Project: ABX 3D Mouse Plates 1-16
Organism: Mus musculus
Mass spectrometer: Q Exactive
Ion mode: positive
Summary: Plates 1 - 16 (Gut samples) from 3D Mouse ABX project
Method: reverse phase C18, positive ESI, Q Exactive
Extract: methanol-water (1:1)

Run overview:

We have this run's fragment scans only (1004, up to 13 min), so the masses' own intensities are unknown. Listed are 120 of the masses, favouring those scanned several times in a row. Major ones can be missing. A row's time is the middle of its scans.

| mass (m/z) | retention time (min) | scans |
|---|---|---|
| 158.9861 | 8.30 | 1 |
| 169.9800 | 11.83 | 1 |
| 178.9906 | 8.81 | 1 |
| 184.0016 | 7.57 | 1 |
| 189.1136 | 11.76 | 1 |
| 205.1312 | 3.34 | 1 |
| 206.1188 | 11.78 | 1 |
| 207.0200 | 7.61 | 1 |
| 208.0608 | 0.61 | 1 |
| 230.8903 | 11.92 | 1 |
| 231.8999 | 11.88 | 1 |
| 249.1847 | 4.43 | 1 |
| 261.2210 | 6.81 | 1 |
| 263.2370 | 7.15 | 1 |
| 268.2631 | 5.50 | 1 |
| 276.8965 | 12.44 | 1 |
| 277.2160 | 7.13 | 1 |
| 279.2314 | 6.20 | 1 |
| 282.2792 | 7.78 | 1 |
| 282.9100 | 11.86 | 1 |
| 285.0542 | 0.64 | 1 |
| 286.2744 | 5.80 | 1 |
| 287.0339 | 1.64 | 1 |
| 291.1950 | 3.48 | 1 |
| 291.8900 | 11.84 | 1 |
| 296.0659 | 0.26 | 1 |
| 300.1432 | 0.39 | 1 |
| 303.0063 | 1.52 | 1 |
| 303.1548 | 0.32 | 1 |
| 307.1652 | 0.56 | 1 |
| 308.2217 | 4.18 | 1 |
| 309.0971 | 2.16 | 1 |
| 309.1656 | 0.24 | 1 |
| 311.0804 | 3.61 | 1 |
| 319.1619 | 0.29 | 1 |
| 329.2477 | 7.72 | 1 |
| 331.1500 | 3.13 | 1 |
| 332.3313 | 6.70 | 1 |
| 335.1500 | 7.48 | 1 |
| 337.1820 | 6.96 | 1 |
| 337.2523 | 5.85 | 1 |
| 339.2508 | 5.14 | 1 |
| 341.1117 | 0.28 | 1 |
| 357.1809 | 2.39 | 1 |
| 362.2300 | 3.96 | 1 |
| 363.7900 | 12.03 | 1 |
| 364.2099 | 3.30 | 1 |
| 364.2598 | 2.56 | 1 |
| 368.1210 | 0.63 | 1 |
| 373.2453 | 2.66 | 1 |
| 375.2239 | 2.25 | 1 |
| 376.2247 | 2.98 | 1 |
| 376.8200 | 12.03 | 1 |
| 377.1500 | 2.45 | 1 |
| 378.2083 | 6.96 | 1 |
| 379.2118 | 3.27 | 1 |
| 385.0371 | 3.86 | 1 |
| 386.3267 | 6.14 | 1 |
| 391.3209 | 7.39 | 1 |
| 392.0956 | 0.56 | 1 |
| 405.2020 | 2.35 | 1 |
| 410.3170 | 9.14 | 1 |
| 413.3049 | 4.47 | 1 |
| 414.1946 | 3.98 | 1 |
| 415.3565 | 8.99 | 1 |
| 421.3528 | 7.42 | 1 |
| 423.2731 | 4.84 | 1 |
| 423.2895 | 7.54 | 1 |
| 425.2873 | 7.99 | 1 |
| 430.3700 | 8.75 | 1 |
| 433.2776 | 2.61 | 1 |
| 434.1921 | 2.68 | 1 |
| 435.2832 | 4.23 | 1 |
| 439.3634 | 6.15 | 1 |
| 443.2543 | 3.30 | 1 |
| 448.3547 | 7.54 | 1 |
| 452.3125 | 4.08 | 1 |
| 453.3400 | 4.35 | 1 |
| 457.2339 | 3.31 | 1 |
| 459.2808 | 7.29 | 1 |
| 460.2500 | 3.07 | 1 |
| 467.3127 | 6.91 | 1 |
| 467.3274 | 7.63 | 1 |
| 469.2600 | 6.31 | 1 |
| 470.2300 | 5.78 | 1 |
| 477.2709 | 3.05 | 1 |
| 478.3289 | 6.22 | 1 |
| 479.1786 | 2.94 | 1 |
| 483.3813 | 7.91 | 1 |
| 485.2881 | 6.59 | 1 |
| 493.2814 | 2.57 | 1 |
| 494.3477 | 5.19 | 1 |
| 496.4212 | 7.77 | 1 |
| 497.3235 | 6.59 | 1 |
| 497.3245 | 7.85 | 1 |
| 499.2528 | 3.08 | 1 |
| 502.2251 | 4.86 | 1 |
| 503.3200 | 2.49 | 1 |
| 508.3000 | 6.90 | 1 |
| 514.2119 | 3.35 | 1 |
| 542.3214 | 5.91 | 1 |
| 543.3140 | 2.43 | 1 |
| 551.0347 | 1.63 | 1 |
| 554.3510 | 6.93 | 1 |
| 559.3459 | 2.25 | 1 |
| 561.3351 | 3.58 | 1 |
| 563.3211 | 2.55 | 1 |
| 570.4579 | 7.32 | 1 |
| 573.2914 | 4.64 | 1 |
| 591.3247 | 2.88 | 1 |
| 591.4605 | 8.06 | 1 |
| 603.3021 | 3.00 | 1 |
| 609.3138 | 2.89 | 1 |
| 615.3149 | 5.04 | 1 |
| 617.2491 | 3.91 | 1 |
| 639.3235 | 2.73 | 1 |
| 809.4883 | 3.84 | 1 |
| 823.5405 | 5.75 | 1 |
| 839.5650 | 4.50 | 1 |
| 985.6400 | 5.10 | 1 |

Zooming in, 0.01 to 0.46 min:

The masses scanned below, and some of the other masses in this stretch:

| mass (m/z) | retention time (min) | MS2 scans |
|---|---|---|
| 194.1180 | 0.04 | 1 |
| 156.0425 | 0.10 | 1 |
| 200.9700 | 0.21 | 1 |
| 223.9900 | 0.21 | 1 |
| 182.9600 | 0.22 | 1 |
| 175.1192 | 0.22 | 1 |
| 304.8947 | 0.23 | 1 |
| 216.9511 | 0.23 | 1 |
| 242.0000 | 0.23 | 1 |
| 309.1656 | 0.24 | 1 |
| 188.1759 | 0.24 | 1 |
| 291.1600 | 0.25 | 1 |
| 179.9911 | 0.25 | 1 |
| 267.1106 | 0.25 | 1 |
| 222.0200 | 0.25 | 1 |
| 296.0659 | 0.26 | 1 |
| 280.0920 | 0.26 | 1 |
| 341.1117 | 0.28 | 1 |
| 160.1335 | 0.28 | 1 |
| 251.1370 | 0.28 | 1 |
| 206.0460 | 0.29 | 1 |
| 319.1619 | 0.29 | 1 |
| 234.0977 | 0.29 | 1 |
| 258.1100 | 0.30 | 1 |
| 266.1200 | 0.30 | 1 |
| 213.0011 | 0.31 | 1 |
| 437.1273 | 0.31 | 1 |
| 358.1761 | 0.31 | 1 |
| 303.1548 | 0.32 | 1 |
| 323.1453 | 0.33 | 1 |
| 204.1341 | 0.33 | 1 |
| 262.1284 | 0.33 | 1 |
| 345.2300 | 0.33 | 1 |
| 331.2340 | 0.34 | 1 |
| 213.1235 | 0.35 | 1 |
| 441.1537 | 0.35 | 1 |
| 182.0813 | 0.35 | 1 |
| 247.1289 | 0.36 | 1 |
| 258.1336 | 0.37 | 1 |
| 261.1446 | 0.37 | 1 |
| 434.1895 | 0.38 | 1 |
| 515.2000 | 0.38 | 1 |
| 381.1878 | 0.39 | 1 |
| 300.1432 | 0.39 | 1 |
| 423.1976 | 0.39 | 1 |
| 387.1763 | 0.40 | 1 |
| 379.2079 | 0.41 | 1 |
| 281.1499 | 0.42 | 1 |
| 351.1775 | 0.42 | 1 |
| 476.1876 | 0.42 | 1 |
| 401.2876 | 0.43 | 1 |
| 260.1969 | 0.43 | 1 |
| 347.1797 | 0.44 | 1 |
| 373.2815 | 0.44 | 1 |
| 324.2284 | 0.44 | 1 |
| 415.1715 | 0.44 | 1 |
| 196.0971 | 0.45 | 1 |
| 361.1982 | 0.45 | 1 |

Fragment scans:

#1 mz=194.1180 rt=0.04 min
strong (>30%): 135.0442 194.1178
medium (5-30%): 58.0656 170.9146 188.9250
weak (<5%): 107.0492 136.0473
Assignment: [M]+ of C11H16NO2; a weak lead is (4-carboxyphenyl)methyl-trimethylazanium, C[N+](C)(C)Cc1ccc(C(=O)O)cc1 or something close to it.
Annotated peaks:
- 58.0656: C3H8N+
- 135.0442: C8H7O2+ (C3H9N lost)
- 194.1178: precursor
Structure candidates for C11H16NO2 [M]+, most likely first:
- (4-carboxyphenyl)methyl-trimethylazanium, C[N+](C)(C)Cc1ccc(C(=O)O)cc1 (0.39)
- (3-carboxyphenyl)methyl-trimethylazanium, C[N+](C)(C)Cc1cccc(C(=O)O)c1 (0.03)
- other (0.58)

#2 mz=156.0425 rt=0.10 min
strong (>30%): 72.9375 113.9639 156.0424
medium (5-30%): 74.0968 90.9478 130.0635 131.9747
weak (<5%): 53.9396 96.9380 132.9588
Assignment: Reads as inorganic or metal-containing ion. This scan alone may not settle the call.

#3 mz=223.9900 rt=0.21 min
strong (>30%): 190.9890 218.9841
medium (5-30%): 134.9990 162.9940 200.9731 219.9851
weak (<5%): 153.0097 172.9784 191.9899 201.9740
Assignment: Reads as metal adduct ion.

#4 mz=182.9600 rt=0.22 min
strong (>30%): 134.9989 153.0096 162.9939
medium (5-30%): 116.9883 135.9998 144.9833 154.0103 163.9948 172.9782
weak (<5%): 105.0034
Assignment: Likely calcium adduct ion: CaC6H2NO2Na+.

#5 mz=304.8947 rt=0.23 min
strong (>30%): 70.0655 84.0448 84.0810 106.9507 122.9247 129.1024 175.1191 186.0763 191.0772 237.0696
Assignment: Reads as inorganic or metal-containing ion. This scan alone may not settle the call.

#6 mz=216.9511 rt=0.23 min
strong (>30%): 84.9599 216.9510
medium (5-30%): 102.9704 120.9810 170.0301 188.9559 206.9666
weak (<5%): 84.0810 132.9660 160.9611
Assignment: Reads as inorganic or metal-containing ion.

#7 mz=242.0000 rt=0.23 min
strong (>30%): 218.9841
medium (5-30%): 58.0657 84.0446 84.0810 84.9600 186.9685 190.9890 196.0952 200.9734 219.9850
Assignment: Reads as inorganic or metal-containing ion.

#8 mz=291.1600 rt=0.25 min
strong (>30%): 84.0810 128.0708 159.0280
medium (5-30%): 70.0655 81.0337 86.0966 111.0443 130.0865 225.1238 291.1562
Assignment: Fragments with one fitting formula: 130.0865 C6H12NO2+, 128.0708 C6H10NO2+, 111.0443 C6H7O2+, 86.0966 C5H12N+, 84.0810 C5H10N+, 81.0337 C5H5O+, 70.0655 C4H8N+.

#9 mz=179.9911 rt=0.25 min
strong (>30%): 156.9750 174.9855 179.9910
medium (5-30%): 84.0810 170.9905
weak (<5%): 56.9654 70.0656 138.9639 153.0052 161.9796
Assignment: Reads as inorganic or metal-containing ion.

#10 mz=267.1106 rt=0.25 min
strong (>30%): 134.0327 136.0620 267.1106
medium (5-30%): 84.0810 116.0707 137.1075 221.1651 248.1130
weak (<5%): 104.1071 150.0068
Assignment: Fragments with one fitting formula: 137.1075 C8H13N2+, 136.0620 C5H6N5+, 116.0707 C5H10NO2+, 104.1071 C5H14NO+, 84.0810 C5H10N+.

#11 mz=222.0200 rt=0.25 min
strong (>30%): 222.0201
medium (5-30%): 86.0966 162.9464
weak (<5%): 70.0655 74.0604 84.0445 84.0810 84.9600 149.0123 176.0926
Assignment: Tentatively choline sulfate, C[N+](C)(C)CCOS(=O)(=O)[O-] (C5H13NO4S, [M+K]+). This scan alone may not settle the call.
Annotated peaks:
- 70.0655: C4H8N+
- 74.0604: C3H8NO+
- 84.0445: C4H6NO+
- 84.0810: C5H10N+
- 86.0966: C5H12N+
- 162.9464: C2H4KO4S+ (C3H9N lost)
- 222.0201: precursor
Structure candidates for C5H13NO4S [M+K]+, most likely first:
- choline sulfate, C[N+](C)(C)CCOS(=O)(=O)[O-] (0.70)
- other (0.30)

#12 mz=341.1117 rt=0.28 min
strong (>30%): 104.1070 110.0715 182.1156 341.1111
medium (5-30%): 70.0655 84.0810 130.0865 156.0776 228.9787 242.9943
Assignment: Fragments with one fitting formula: 130.0865 C6H12NO2+, 110.0715 C5H8N3+, 104.1070 C5H14NO+, 84.0810 C5H10N+, 70.0655 C4H8N+.

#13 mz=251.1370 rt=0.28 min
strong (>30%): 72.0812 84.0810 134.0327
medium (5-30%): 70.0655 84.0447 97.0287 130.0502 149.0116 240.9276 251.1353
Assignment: Tentative composition C11H20N2NaO3+. This ion alone may not settle the call.

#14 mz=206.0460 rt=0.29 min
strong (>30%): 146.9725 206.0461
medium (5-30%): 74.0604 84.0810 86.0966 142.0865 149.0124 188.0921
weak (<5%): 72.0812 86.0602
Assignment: Comes out with scan 11, and together they fit one molecule, C5H13NO4S, as [M+K]+ there and [M+Na]+ here. Tentatively choline sulfate, C[N+](C)(C)CCOS(=O)(=O)[O-] (C5H13NO4S, [M+Na]+).
Annotated peaks:
- 72.0812: C4H10N+
- 74.0604: C3H8NO+
- 84.0810: C5H10N+
- 86.0602: C4H8NO+
- 86.0966: C5H12N+
- 146.9725: C2H4NaO4S+ (C3H9N lost)
- 206.0461: precursor
Structure candidates, most likely first:
- choline sulfate, C[N+](C)(C)CCOS(=O)(=O)[O-] as [M+Na]+ (0.54)
- (2-hydroxy-2-sulfoethyl)-trimethylazanium, C[N+](C)(C)CC(O)S(=O)(=O)O as [M+Na]+ (0.04)
- other (0.42)

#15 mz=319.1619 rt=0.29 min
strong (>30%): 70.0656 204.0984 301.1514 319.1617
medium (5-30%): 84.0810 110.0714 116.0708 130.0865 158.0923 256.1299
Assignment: C12H23N4O6+; most likely C12H22N4O6 as [M+H]+. No structure assigned. Class: Carboxylic acids and derivatives.
Annotated peaks:
- 70.0656: C4H8N+
- 84.0810: C5H10N+
- 110.0714: C5H8N3+
- 116.0708: C5H10NO2+
- 130.0865: C6H12NO2+
- 158.0923: C6H12N3O2+
- 204.0984: C7H14N3O4+
- 256.1299: C11H18N3O4+ (CH5NO2 lost)
- 301.1514: C12H21N4O5+ (H2O lost)
- 319.1617: precursor
Structure candidates for C12H22N4O6 [M+H]+, most likely first:
- Imidazolone A, NC(CCCN=C1NC(=O)C(CC(O)C(O)CO)N1)C(=O)O (0.32)
- NC1=NC(CC(O)C(O)CO)C(=O)N1CCCC(N)C(=O)O (0.09)
- N=C1NC(=O)C(CC(O)C(O)CO)N1CCCC(N)C(=O)O (0.07)
- CC1(O)NC(=NCCCC(N)C(=O)O)NC(C)(C(=O)O)C1O (0.04)
- other (0.48)

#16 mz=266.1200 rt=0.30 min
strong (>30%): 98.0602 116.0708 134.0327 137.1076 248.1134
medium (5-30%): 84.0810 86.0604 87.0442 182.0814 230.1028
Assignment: Fragments with one fitting formula: 116.0708 C5H10NO2+, 98.0602 C5H8NO+, 87.0442 C4H7O2+, 86.0604 C4H8NO+, 84.0810 C5H10N+.

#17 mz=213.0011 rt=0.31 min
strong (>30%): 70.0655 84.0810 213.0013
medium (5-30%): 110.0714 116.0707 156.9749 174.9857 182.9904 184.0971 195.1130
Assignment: Losses from the precursor: CH2O to 182.9904.

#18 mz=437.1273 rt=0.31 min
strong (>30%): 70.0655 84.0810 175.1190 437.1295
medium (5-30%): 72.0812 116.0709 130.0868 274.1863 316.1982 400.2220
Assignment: Fragments with one fitting formula: 130.0868 C6H12NO2+, 116.0709 C5H10NO2+, 84.0810 C5H10N+, 72.0812 C4H10N+, 70.0655 C4H8N+.

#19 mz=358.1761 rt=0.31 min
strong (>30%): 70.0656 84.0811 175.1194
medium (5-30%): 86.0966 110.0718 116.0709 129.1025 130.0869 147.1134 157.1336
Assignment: Fragments with one fitting formula: 147.1134 C6H15N2O2+, 130.0869 C6H12NO2+, 129.1025 C6H13N2O+, 116.0709 C5H10NO2+, 86.0966 C5H12N+, 84.0811 C5H10N+, 70.0656 C4H8N+.

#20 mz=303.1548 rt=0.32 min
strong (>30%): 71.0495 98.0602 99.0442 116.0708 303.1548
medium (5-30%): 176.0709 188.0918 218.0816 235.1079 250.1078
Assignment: Tentatively Mycosporine glutaminol, COC1=C(NC(CO)CCC(N)=O)CC(O)(CO)CC1=O (C13H22N2O6, [M+H]+).
Annotated peaks:
- 71.0495: C4H7O+
- 98.0602: C5H8NO+
- 99.0442: C5H7O2+
- 116.0708: C5H10NO2+
- 176.0709: C10H10NO2+
- 188.0918: C8H14NO4+
- 218.0816: C12H12NO3+
- 235.1079: C12H15N2O3+
- 250.1078: C13H16NO4+ (2 H2O + NH3 lost)
- 303.1548: precursor
Structure candidates for C13H22N2O6 [M+H]+, most likely first:
- Mycosporine glutaminol, COC1=C(NC(CO)CCC(N)=O)CC(O)(CO)CC1=O (0.62)
- Mycosporine-ornithine, COC1=C(NCCCC(N)C(=O)O)CC(O)(CO)CC1=O (0.07)
- other (0.31)

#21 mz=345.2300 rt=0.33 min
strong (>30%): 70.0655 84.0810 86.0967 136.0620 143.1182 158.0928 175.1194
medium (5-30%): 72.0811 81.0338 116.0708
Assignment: Fragments with one fitting formula: 158.0928 C6H12N3O2+, 143.1182 C7H15N2O+, 136.0620 C5H6N5+, 116.0708 C5H10NO2+, 86.0967 C5H12N+, 84.0810 C5H10N+, 81.0338 C5H5O+, 72.0811 C4H10N+, 70.0655 C4H8N+.

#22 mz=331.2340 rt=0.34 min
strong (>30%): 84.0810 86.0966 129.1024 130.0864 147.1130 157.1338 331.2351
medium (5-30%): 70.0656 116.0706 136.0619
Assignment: [M+H]+ of C15H30N4O4; a weak lead is alanylisoleucyllysine, CCC(C)C(NC(=O)C(C)N)C(=O)NC(CCCCN)C(=O)O or something close to it.
Annotated peaks:
- 70.0656: C4H8N+
- 84.0810: C5H10N+
- 86.0966: C5H12N+
- 116.0706: C5H10NO2+
- 129.1024: C6H13N2O+
- 130.0864: C6H12NO2+
- 147.1130: C6H15N2O2+
- 157.1338: C8H17N2O+
- 331.2351: precursor
Structure candidates for C15H30N4O4 [M+H]+, most likely first:
- alanylisoleucyllysine, CCC(C)C(NC(=O)C(C)N)C(=O)NC(CCCCN)C(=O)O (0.08)
- alanylleucyllysine, CC(C)CC(NC(=O)C(C)N)C(=O)NC(CCCCN)C(=O)O (0.06)
- other (0.86)

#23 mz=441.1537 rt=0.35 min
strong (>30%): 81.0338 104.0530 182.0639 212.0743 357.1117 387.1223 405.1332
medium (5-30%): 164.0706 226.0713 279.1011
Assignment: C16H29N2O10S+; most likely C16H28N2O10S as [M+H]+. No structure assigned.
Annotated peaks:
- 81.0338: C5H5O+
- 104.0530: C4H10NS+
- 164.0706: C9H10NO2+
- 182.0639: C9H12NOS+
- 212.0743: C10H14NO2S+
- 226.0713: C10H12NO5+
- 279.1011: C10H19N2O5S+
- 357.1117: C15H21N2O6S+
- 387.1223: C16H23N2O7S+ (3 H2O lost)
- 405.1332: C16H25N2O8S+ (2 H2O lost)
Structure candidates for C16H28N2O10S [M+H]+, most likely first:
- CSCCC(NCC(=O)C(O)C(O)C(O)CO)C(=O)NC(CCC(=O)O)C(=O)O (in silico) (0.19)
- other (0.81)

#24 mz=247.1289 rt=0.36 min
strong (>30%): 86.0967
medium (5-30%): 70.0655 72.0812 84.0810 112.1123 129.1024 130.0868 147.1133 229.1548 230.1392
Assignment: C10H19N2O5+; most likely C10H18N2O5 as [M+H]+. No structure assigned. Class: Carboxylic acids and derivatives.
Annotated peaks:
- 70.0655: C4H8N+
- 72.0812: C4H10N+
- 84.0810: C5H10N+
- 86.0967: C5H12N+
- 112.1123: C7H14N+
- 129.1024: C6H13N2O+
- 130.0868: C6H12NO2+
- 147.1133: C6H15N2O2+
Structure candidates for C10H18N2O5 [M+H]+, most likely first:
- Ile-Asp, CCC(C)C(N)C(=O)NC(CC(=O)O)C(=O)O (0.13)
- Leu-Asp, CC(C)CC(N)C(=O)NC(CC(=O)O)C(=O)O (0.11)
- Asp-Ile, CCC(C)C(NC(=O)C(N)CC(=O)O)C(=O)O (0.07)
- other (0.69)

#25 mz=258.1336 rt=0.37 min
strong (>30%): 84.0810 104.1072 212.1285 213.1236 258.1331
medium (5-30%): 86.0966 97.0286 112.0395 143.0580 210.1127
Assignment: Tentative composition C12H20NO5+. This spectrum alone may not be enough to confirm it.
Annotated peaks:
- 84.0810: C5H10N+
- 86.0966: C5H12N+
- 97.0286: C5H5O2+
- 104.1072: C5H14NO+
- 112.0395: C5H6NO2+
- 210.1127: C11H16NO3+ (CH4O2 lost)
- 212.1285: C11H18NO3+ (CH2O2 lost)
- 258.1331: precursor

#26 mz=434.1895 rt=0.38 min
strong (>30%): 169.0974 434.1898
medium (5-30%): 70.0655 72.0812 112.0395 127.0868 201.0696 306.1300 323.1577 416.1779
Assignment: C17H32N5O4S2+; most likely C17H31N5O4S2 as [M+H]+. No structure assigned.
Annotated peaks:
- 70.0655: C4H8N+
- 72.0812: C4H10N+
- 112.0395: C5H6NO2+
- 127.0868: C6H11N2O+
- 169.0974: C8H13N2O2+
- 306.1300: C12H24N3O2S2+
- 323.1577: C12H27N4O2S2+
- 416.1779: C17H30N5O3S2+ (H2O lost)
- 434.1898: precursor

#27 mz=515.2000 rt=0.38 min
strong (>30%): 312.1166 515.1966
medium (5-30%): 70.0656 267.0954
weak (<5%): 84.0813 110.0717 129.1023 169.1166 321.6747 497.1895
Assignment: Fragments with one fitting formula: 129.1023 C6H13N2O+, 70.0656 C4H8N+. Ranked ion formulas (unconfirmed): C22H27N8O7+, score 0.28.

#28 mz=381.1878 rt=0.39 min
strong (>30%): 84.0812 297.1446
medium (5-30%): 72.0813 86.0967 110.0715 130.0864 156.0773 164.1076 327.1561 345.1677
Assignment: C15H29N2O9+; most likely C15H28N2O9 as [M+H]+. No structure assigned.
Annotated peaks:
- 72.0813: C4H10N+
- 84.0812: C5H10N+
- 86.0967: C5H12N+
- 130.0864: C6H12NO2+
- 164.1076: C10H14NO+
- 297.1446: C14H21N2O5+
- 327.1561: C15H23N2O6+ (3 H2O lost)
- 345.1677: C15H25N2O7+ (2 H2O lost)

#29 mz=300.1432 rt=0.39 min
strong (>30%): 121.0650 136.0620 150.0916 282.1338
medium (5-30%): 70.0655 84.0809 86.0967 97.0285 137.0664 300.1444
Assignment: C14H22NO6+; most likely C14H21NO6 as [M+H]+. No structure assigned.
Annotated peaks:
- 70.0655: C4H8N+
- 84.0809: C5H10N+
- 86.0967: C5H12N+
- 97.0285: C5H5O2+
- 121.0650: C8H9O+
- 150.0916: C9H12NO+
- 282.1338: C14H20NO5+ (H2O lost)
- 300.1444: precursor

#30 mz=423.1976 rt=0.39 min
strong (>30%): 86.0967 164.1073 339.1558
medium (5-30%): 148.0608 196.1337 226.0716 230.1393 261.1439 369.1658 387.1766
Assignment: C17H31N2O10+; most likely C17H30N2O10 as [M+H]+. No structure assigned. Class: Carboxylic acids and derivatives.
Annotated peaks:
- 86.0967: C5H12N+
- 148.0608: C5H10NO4+
- 164.1073: C10H14NO+
- 196.1337: C11H18NO2+
- 226.0716: C10H12NO5+
- 230.1393: C11H20NO4+
- 261.1439: C11H21N2O5+
- 339.1558: C16H23N2O6+
- 369.1658: C17H25N2O7+ (3 H2O lost)
- 387.1766: C17H27N2O8+ (2 H2O lost)
Structure candidates for C17H30N2O10 [M+H]+, most likely first:
- N-Fructosyl isoleucylglutamate, CCC(C)C(NCC1(O)OCC(O)C(O)C1O)C(=O)NC(CCC(=O)O)C(=O)O (0.14)
- CC(C)CC(NCC(=O)C(O)C(O)C(O)CO)C(=O)NC(CCC(=O)O)C(=O)O (in silico) (0.10)
- other (0.76)

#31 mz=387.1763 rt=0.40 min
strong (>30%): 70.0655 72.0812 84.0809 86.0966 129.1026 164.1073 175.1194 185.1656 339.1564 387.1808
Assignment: Elutes with scan 30, and together they fit one molecule, C17H30N2O10, as [M+H]+ there and [M+H-2H2O]+ here. Going by this scan only: Fragments with one fitting formula: 164.1073 C10H14NO+, 129.1026 C6H13N2O+, 86.0966 C5H12N+, 84.0809 C5H10N+, 72.0812 C4H10N+, 70.0655 C4H8N+.

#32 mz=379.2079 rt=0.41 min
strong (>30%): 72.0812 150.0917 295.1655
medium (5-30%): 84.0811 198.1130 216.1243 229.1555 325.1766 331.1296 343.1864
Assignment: C16H31N2O8+; most likely C16H30N2O8 as [M+H]+. No structure assigned.
Annotated peaks:
- 72.0812: C4H10N+
- 84.0811: C5H10N+
- 150.0917: C9H12NO+
- 198.1130: C10H16NO3+
- 216.1243: C10H18NO4+
- 229.1555: C11H21N2O3+
- 295.1655: C15H23N2O4+
- 325.1766: C16H25N2O5+ (3 H2O lost)
- 343.1864: C16H27N2O6+ (2 H2O lost)
Structure candidates for C16H30N2O8 [M+H]+, most likely first:
- CC(C)C(NC(=O)C(NCC(=O)C(O)C(O)C(O)CO)C(C)C)C(=O)O (in silico) (0.12)
- CC(C)C(NC(=O)C(NCC1(O)OC(CO)C(O)C1O)C(C)C)C(=O)O (in silico) (0.04)
- other (0.84)

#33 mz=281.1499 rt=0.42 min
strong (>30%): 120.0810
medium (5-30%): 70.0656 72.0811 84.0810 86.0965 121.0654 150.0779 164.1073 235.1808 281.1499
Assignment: Tentative composition C14H21N2O4+. Class: Carboxylic acids and derivatives.
Annotated peaks:
- 70.0656: C4H8N+
- 72.0811: C4H10N+
- 84.0810: C5H10N+
- 86.0965: C5H12N+
- 120.0810: C8H10N+
- 121.0654: C8H9O+
- 164.1073: C10H14NO+
- 281.1499: precursor

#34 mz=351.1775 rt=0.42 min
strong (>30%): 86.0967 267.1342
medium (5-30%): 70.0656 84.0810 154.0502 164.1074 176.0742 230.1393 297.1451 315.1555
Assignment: C14H27N2O8+; most likely C14H26N2O8 as [M+H]+. No structure assigned. Class: Carboxylic acids and derivatives.
Annotated peaks:
- 70.0656: C4H8N+
- 84.0810: C5H10N+
- 86.0967: C5H12N+
- 154.0502: C7H8NO3+
- 164.1074: C10H14NO+
- 230.1393: C11H20NO4+
- 267.1342: C13H19N2O4+
- 297.1451: C14H21N2O5+ (3 H2O lost)
- 315.1555: C14H23N2O6+ (2 H2O lost)
Structure candidates for C14H26N2O8 [M+H]+, most likely first:
- CC(C)CC(NCC(=O)C(O)C(O)C(O)CO)C(=O)NCC(=O)O (in silico) (0.10)
- CC(C)CC(NC(C=O)C(O)C(O)C(O)CO)C(=O)NCC(=O)O (in silico) (0.03)
- other (0.87)

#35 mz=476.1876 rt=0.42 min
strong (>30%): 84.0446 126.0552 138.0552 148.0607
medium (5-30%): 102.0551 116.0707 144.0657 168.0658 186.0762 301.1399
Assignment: [M+H]+ of C19H29N3O11. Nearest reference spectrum (anNAM)-Ae, CC(=O)NC1C2OCC(O2)C(O)C1OC(C)C(=O)NC(C)C(=O)NC(CCC(=O)O)C(=O)O; the fit is partial, so an isomer is as likely.
Annotated peaks:
- 102.0551: C4H8NO2+
- 116.0707: C5H10NO2+
- 126.0552: C6H8NO2+
- 138.0552: C7H8NO2+
- 144.0657: C6H10NO3+
- 148.0607: C5H10NO4+
- 168.0658: C8H10NO3+
- 186.0762: C8H12NO4+
- 301.1399: C13H21N2O6+

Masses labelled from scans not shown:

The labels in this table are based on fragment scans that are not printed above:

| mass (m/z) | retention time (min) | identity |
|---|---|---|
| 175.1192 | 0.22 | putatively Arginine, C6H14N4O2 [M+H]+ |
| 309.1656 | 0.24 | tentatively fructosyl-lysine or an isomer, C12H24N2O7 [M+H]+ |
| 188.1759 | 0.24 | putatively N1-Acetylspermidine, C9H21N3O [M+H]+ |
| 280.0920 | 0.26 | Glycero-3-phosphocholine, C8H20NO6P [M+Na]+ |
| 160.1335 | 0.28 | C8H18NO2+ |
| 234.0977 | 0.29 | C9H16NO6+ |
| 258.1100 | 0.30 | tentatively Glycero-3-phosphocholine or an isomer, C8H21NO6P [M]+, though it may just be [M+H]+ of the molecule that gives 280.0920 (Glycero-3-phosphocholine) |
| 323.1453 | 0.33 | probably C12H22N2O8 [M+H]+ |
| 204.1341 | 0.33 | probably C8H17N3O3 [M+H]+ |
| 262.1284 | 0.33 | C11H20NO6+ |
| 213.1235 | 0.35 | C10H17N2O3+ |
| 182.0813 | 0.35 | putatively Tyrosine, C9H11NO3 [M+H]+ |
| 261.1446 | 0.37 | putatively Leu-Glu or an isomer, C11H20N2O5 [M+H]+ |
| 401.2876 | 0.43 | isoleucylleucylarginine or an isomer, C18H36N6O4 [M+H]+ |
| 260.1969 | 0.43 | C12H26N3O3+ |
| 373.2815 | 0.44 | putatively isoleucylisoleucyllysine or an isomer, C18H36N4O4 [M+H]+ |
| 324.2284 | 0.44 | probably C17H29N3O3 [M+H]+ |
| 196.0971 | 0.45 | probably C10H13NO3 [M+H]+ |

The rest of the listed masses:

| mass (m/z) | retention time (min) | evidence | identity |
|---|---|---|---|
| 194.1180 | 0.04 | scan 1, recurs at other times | tentatively (4-carboxyphenyl)methyl-trimethylazanium or an isomer, C11H16NO2 [M]+, usually a lab contaminant (perhaps background, or a peak's tail) |
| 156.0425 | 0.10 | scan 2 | probably an inorganic or metal-containing ion |
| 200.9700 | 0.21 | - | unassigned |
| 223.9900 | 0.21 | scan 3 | probably a metal adduct ion |
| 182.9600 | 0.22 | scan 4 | probably a calcium adduct ion |
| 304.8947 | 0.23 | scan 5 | probably an inorganic or metal-containing ion |
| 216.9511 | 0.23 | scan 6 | probably an inorganic or metal-containing ion |
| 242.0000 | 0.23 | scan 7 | probably an inorganic or metal-containing ion |
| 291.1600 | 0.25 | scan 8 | unassigned |
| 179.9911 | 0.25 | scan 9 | probably an inorganic or metal-containing ion |
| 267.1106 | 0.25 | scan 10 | unassigned |
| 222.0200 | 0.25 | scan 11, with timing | probably [M+K]+ of the molecule that gives 206.0460 (tentatively choline sulfate) |
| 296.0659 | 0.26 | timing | probably [M+K]+ of the molecule that gives 280.0920 (Glycero-3-phosphocholine) |
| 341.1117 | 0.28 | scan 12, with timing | probably [M+K]+ of the molecule that gives 303.1548 (tentatively Mycosporine glutaminol) |
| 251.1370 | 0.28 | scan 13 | tentatively C11H20N2NaO3+ |
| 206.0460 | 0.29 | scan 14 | tentatively choline sulfate, C5H13NO4S [M+Na]+ |
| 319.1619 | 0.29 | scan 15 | probably C12H22N4O6 [M+H]+ |
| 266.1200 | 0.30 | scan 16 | unassigned |
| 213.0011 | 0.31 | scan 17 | unassigned |
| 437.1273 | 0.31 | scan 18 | unassigned |
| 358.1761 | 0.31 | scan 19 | unassigned |
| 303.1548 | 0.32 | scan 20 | tentatively Mycosporine glutaminol, C13H22N2O6 [M+H]+ |
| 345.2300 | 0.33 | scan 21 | unassigned |
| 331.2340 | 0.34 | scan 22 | tentatively alanylisoleucyllysine or an isomer, C15H30N4O4 [M+H]+ |
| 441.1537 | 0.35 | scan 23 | probably C16H28N2O10S [M+H]+ |
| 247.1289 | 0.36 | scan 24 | probably C10H18N2O5 [M+H]+ |
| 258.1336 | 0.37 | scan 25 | tentatively C12H20NO5+ |
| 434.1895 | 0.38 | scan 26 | probably C17H31N5O4S2 [M+H]+ |
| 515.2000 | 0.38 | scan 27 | unassigned |
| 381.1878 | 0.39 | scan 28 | probably C15H28N2O9 [M+H]+ |
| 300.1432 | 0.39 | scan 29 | probably C14H21NO6 [M+H]+ |
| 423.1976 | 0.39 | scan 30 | probably C17H30N2O10 [M+H]+ |
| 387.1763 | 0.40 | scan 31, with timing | probably [M+H-2H2O]+ of the molecule that gives 423.1976 (C17H30N2O10) |
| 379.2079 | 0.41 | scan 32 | probably C16H30N2O8 [M+H]+ |
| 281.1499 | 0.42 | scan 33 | tentatively C14H21N2O4+ |
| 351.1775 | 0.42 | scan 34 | probably C14H26N2O8 [M+H]+ |
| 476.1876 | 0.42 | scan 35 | tentatively (anNAM)-Ae or an isomer, C19H29N3O11 [M+H]+ |
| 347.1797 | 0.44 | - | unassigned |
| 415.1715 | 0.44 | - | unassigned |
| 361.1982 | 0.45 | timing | probably [M+H-H2O]+ of the molecule that gives 379.2079 (C16H30N2O8) |

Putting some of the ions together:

- At 0.26 min, 2 masses probably come from one molecule, Glycero-3-phosphocholine (C8H20NO6P): 280.0920 [M+Na]+ and 296.0659 [M+K]+.
- At 0.29 min, 2 masses probably come from one molecule, tentatively choline sulfate (C5H13NO4S): 206.0460 [M+Na]+ and 222.0200 [M+K]+.
- At 0.32 min, 2 masses probably come from one molecule, tentatively Mycosporine glutaminol (C13H22N2O6): 303.1548 [M+H]+ and 341.1117 [M+K]+.
- At 0.39 min, 2 masses probably come from one molecule, C17H30N2O10: 423.1976 [M+H]+ and 387.1763 [M+H-2H2O]+.
- At 0.41 min, 2 masses probably come from one molecule, C16H30N2O8: 379.2079 [M+H]+ and 361.1982 [M+H-H2O]+.